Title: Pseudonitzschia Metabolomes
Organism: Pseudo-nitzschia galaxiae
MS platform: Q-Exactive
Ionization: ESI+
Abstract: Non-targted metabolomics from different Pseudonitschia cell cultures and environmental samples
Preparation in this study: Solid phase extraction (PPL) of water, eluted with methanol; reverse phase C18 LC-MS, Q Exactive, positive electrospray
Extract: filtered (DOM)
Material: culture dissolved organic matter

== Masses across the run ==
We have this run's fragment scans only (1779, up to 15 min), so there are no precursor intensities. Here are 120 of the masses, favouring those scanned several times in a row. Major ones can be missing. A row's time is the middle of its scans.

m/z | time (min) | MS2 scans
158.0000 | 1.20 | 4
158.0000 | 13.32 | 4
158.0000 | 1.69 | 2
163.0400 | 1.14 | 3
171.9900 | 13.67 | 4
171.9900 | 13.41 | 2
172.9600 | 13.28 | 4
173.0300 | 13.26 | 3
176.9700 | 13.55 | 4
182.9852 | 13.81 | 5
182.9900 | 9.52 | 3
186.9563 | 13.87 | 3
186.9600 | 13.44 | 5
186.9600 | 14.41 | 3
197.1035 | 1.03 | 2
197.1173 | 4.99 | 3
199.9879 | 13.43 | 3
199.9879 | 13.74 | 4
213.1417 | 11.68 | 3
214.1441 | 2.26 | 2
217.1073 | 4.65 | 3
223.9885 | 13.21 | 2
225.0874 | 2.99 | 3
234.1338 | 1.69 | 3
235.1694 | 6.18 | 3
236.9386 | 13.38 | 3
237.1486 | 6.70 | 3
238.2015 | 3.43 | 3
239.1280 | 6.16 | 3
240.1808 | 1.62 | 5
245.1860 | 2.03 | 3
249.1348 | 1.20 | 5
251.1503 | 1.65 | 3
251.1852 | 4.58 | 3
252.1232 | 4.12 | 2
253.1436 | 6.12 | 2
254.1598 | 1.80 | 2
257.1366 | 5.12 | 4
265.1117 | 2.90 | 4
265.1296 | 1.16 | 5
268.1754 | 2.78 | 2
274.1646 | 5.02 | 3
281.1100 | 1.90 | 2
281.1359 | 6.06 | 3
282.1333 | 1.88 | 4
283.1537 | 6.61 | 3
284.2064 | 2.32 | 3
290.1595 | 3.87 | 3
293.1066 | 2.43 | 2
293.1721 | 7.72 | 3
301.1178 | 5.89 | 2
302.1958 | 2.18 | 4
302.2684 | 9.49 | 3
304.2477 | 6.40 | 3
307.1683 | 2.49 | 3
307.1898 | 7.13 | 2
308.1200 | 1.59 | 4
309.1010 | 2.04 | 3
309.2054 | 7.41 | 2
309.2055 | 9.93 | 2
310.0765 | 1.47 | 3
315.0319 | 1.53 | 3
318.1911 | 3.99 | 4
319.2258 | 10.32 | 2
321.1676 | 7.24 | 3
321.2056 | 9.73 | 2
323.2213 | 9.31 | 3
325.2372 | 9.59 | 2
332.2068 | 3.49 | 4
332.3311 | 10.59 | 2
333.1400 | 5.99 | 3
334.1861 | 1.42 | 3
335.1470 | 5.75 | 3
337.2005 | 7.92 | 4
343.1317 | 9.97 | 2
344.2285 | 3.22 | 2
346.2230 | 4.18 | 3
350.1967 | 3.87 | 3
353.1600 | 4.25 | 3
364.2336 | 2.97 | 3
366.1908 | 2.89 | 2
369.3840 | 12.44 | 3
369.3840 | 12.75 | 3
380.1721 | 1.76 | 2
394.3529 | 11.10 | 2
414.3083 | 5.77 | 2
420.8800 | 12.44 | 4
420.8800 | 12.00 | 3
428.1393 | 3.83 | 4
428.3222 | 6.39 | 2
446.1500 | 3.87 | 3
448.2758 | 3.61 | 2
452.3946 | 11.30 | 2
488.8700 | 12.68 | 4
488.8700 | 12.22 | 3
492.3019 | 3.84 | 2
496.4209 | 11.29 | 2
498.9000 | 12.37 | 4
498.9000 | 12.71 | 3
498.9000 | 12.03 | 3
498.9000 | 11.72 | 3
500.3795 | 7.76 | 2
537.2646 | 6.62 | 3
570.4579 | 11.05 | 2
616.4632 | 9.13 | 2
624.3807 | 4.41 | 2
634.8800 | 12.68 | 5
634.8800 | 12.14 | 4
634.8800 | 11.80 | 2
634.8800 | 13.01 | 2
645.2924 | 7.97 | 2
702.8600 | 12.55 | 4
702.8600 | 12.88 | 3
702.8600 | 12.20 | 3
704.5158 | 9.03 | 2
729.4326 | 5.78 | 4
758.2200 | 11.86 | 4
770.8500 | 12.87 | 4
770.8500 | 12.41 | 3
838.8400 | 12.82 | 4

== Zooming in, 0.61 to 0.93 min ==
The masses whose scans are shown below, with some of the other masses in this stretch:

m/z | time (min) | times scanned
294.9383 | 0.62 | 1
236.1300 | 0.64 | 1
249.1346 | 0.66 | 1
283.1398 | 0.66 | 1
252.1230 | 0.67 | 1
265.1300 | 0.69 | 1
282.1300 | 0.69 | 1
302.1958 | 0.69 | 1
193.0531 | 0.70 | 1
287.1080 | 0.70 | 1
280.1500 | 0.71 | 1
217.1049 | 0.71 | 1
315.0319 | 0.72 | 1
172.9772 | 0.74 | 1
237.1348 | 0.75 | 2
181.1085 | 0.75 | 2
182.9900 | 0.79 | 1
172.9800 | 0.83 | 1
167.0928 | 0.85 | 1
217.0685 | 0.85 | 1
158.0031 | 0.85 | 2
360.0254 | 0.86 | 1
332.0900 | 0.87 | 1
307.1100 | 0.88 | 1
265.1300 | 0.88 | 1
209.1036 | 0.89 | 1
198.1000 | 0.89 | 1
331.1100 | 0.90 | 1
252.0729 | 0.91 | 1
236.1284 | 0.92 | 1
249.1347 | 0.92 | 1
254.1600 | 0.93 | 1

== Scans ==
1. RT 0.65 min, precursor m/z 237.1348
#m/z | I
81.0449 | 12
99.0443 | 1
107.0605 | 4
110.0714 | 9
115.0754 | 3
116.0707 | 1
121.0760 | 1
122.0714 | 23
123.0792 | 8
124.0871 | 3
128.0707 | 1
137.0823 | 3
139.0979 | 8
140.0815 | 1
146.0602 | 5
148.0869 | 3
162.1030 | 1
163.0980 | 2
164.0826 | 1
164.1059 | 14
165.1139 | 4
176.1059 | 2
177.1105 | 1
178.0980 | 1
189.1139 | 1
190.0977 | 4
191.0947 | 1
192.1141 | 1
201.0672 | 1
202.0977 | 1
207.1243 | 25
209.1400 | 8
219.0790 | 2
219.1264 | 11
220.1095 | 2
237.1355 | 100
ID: The ion is C11H17N4O2+.
Fragment ions: m/z 81.0449 C4H5N2+; m/z 107.0605 C6H7N2+; m/z 110.0714 C5H8N3+; m/z 115.0754 C6H11O2+; m/z 121.0760 C7H9N2+; m/z 122.0714 C6H8N3+; m/z 123.0792 C6H9N3+•; m/z 124.0871 C6H10N3+; m/z 137.0823 C6H9N4+; m/z 139.0979 C6H11N4+; m/z 146.0602 C9H8NO+; m/z 148.0869 C8H10N3+; m/z 163.0980 C8H11N4+; m/z 164.0826 C8H10N3O+; m/z 164.1059 C8H12N4+•; m/z 165.1139 C8H13N4+; m/z 178.0980 C9H12N3O+; m/z 189.1139 C10H13N4+; m/z 190.0977 C10H12N3O+; m/z 192.1141 C10H14N3O+; m/z 202.0977 C11H12N3O+; m/z 207.1243 C10H15N4O+; m/z 209.1400 C10H17N4O+; m/z 237.1355 C11H17N4O2+ precursor

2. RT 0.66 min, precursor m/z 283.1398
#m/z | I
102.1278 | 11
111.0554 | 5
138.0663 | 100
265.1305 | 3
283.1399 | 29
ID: Likely formula C12H18N4O4 ([M+H]+, ion C12H19N4O4+).
Fragment ions: m/z 102.1278 C6H16N+; m/z 111.0554 C5H7N2O+; m/z 138.0663 C6H8N3O+; m/z 283.1399 C12H19N4O4+ precursor

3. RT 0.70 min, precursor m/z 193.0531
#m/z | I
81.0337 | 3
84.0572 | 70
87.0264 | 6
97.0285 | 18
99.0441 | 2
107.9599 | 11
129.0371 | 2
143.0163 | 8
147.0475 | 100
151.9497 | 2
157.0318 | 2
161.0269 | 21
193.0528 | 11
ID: Likely formula C7H12O4S ([M+H]+, ion C7H13O4S+).
Fragment ions: m/z 87.0264 C4H7S+; m/z 97.0285 C5H5O2+; m/z 143.0163 C6H7O2S+; m/z 147.0475 C6H11O2S+; m/z 161.0269 C6H9O3S+; m/z 193.0528 C7H13O4S+ precursor

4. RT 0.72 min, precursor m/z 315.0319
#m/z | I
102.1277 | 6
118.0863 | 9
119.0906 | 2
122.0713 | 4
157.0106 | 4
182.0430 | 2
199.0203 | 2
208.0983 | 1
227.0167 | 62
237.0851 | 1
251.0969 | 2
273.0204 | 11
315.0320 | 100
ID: Losses from the precursor: C2H2O to 273.0204. Fragments with one fitting formula: 102.1277 C6H16N+. Tentative formulas, best first: C8H15N2O7S2+ 0.13; C11H12ClN4O3S+ 0.12. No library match.

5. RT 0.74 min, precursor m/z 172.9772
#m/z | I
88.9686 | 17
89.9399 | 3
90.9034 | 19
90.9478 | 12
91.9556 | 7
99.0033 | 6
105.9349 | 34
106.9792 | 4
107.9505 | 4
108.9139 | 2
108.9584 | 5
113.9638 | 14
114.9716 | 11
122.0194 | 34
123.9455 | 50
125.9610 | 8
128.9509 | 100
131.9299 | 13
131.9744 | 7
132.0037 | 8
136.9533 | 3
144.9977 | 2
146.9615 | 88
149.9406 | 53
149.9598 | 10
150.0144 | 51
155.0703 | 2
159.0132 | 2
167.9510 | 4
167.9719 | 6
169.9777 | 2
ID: Reads as inorganic or metal-containing ion.

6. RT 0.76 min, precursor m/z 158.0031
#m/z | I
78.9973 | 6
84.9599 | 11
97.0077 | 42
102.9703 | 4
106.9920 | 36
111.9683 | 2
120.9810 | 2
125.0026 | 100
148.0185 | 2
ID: Probably not a sample metabolite as such: calcium adduct ion, CaC6H4N3+.

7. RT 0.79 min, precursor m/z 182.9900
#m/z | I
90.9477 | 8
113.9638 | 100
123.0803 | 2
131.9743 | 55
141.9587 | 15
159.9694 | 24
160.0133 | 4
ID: Reads as inorganic or metal-containing ion.

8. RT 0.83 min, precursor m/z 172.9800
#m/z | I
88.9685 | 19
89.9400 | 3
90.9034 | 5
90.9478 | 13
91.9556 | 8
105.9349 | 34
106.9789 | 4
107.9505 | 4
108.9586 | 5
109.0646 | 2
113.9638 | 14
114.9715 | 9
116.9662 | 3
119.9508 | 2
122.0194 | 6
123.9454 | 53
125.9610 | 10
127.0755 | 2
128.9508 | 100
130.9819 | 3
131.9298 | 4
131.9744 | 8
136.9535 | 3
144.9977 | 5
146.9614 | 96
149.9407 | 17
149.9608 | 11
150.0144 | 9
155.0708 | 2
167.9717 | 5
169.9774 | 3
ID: Reads as inorganic or metal-containing ion.

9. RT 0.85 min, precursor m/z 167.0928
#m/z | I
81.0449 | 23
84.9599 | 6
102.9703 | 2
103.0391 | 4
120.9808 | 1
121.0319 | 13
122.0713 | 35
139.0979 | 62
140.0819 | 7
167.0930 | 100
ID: Likely formula C7H10N4O ([M+H]+, ion C7H11N4O+).
Candidates for C7H10N4O [M+H]+, with the chance of each: 4-amino-5-formamidomethyl-2-methylpyrimidine, Cc1ncc(CNC=O)c(N)n1: 0.38; something else: 0.62
Fragment ions: m/z 81.0449 C4H5N2+; m/z 122.0713 C6H8N3+; m/z 139.0979 C6H11N4+; m/z 140.0819 C6H10N3O+; m/z 167.0930 C7H11N4O+ precursor

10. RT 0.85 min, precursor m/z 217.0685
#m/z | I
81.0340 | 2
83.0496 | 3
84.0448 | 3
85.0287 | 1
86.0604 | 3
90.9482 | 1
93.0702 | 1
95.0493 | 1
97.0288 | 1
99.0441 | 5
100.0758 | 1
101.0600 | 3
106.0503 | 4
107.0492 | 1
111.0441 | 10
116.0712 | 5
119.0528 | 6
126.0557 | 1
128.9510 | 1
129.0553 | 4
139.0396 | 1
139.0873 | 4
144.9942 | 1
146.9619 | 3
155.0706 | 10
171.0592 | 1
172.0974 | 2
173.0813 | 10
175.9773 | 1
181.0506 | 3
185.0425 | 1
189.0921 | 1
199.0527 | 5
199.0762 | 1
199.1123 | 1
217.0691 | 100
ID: The ion is C7H14NaO6+. This scan alone may not settle the call.

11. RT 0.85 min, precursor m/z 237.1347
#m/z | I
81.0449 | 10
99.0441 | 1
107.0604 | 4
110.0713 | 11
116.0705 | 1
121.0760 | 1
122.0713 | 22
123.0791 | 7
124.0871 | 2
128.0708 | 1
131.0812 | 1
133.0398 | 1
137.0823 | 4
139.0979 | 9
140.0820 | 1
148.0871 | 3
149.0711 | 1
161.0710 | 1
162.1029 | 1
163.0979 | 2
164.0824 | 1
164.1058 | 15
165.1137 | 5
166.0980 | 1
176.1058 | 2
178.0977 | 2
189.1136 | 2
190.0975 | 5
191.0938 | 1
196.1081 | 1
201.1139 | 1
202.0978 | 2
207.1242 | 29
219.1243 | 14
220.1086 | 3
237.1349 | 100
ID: The ion is C11H17N4O2+.
Fragment ions: m/z 81.0449 C4H5N2+; m/z 99.0441 C5H7O2+; m/z 107.0604 C6H7N2+; m/z 110.0713 C5H8N3+; m/z 122.0713 C6H8N3+; m/z 123.0791 C6H9N3+•; m/z 124.0871 C6H10N3+; m/z 128.0708 C6H10NO2+; m/z 137.0823 C6H9N4+; m/z 139.0979 C6H11N4+; m/z 148.0871 C8H10N3+; m/z 163.0979 C8H11N4+; m/z 164.0824 C8H10N3O+; m/z 164.1058 C8H12N4+•; m/z 165.1137 C8H13N4+; m/z 178.0977 C9H12N3O+; m/z 189.1136 C10H13N4+; m/z 190.0975 C10H12N3O+; m/z 191.0938 C9H11N4O+; m/z 202.0978 C11H12N3O+; m/z 207.1242 C10H15N4O+; m/z 219.1243 C11H15N4O+; m/z 220.1086 C11H14N3O2+; m/z 237.1349 C11H17N4O2+ precursor

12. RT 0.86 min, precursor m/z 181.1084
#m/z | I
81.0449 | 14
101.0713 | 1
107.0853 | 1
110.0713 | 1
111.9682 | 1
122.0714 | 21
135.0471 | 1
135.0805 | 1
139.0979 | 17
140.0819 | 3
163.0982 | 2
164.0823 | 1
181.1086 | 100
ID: The ion is C8H13N4O+. Likely class: Diazines.
Fragment ions: m/z 81.0449 C4H5N2+; m/z 110.0713 C5H8N3+; m/z 122.0714 C6H8N3+; m/z 139.0979 C6H11N4+; m/z 140.0819 C6H10N3O+; m/z 163.0982 C8H11N4+; m/z 164.0823 C8H10N3O+; m/z 181.1086 C8H13N4O+ precursor

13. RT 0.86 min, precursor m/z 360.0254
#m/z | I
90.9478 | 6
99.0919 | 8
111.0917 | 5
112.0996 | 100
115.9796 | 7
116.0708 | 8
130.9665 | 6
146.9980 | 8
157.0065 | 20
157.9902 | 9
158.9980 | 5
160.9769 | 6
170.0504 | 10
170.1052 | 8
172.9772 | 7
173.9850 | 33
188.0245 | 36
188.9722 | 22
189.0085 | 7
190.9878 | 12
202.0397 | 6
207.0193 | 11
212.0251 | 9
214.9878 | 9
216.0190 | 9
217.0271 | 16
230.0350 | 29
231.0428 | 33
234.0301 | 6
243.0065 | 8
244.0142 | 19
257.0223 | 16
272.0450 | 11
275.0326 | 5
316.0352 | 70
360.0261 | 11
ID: Probably not a sample metabolite as such: iron adduct ion, FeC11H16N2O8+.

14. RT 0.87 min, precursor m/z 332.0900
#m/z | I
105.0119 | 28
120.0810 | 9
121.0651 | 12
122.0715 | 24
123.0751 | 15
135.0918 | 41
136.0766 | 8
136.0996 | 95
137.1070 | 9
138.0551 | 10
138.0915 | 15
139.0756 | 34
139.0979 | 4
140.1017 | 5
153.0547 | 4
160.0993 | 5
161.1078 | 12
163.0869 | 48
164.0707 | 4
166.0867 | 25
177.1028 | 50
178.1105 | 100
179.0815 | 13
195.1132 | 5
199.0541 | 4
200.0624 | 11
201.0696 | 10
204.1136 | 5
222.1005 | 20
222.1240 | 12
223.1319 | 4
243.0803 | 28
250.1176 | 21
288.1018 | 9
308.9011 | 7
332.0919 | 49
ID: Fragments with one fitting formula: 161.1078 C10H13N2+, 138.0915 C8H12NO+, 138.0551 C7H8NO2+, 137.1070 C8H13N2+, 136.0766 C8H10NO+, 135.0918 C8H11N2+, 121.0651 C8H9O+, 120.0810 C8H10N+. No confident formula. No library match.

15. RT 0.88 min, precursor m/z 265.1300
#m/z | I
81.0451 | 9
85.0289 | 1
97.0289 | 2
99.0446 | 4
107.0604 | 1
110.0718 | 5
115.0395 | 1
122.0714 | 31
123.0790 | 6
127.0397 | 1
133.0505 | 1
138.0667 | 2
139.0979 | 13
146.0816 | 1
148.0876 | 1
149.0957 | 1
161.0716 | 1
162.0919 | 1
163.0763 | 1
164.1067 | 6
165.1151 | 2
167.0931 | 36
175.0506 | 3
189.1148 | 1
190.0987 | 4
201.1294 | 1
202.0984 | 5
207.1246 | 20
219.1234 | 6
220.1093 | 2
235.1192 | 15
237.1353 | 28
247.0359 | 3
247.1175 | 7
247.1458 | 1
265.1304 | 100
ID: Tentative composition C12H17N4O3+.
Fragment ions: m/z 81.0451 C4H5N2+; m/z 97.0289 C5H5O2+; m/z 99.0446 C5H7O2+; m/z 110.0718 C5H8N3+; m/z 122.0714 C6H8N3+; m/z 123.0790 C6H9N3+•; m/z 138.0667 C6H8N3O+; m/z 139.0979 C6H11N4+; m/z 164.1067 C10H14NO+; m/z 167.0931 C7H11N4O+; m/z 175.0506 C9H7N2O2+; m/z 202.0984 C11H12N3O+; m/z 207.1246 C10H15N4O+; m/z 219.1234 C11H15N4O+; m/z 220.1093 C11H14N3O2+; m/z 235.1192 C11H15N4O2+; m/z 237.1353 C11H17N4O2+; m/z 265.1304 C12H17N4O3+ precursor

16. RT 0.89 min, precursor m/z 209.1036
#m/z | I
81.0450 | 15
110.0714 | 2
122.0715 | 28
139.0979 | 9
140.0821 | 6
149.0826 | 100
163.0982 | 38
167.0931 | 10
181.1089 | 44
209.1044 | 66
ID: The ion is C9H13N4O2+.
Fragment ions: m/z 81.0450 C4H5N2+; m/z 122.0715 C6H8N3+; m/z 139.0979 C6H11N4+; m/z 140.0821 C6H10N3O+; m/z 149.0826 C7H9N4+; m/z 163.0982 C8H11N4+; m/z 167.0931 C7H11N4O+; m/z 181.1089 C8H13N4O+; m/z 209.1044 C9H13N4O2+ precursor

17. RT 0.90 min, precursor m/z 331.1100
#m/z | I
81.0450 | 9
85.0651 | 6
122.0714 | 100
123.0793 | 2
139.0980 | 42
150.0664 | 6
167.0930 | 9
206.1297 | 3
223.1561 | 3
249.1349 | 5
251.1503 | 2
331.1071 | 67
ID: Fragments with one fitting formula: 122.0714 C6H8N3+, 85.0651 C5H9O+, 81.0450 C4H5N2+. No confident formula. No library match.

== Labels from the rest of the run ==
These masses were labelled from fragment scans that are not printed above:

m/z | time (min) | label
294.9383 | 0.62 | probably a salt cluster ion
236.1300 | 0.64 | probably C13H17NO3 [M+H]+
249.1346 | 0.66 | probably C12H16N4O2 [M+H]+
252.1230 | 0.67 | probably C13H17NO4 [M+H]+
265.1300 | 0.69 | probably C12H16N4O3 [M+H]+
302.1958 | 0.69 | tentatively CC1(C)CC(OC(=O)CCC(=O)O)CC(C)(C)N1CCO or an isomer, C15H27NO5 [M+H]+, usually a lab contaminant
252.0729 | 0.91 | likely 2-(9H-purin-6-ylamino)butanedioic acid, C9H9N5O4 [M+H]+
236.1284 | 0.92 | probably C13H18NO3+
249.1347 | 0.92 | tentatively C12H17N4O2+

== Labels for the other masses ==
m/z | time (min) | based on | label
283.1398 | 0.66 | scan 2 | probably C12H18N4O4 [M+H]+
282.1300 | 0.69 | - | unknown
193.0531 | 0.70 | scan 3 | probably C7H12O4S [M+H]+
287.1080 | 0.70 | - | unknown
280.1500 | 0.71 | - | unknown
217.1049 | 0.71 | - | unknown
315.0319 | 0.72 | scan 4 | unknown
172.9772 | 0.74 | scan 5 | probably an inorganic or metal-containing ion
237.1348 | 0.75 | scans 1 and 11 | C11H17N4O2+
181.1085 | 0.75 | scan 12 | C8H13N4O+
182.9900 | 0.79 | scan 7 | probably an inorganic or metal-containing ion
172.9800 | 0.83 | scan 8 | probably an inorganic or metal-containing ion
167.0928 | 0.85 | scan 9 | probably C7H10N4O [M+H]+
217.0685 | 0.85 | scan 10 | probably C7H14NaO6+
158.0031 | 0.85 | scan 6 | probably a calcium adduct ion
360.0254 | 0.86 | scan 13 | probably an iron adduct ion
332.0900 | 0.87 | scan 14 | unknown
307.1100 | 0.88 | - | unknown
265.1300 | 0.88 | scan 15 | tentatively C12H17N4O3+
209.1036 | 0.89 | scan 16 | C9H13N4O2+
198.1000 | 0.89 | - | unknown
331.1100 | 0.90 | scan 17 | unknown
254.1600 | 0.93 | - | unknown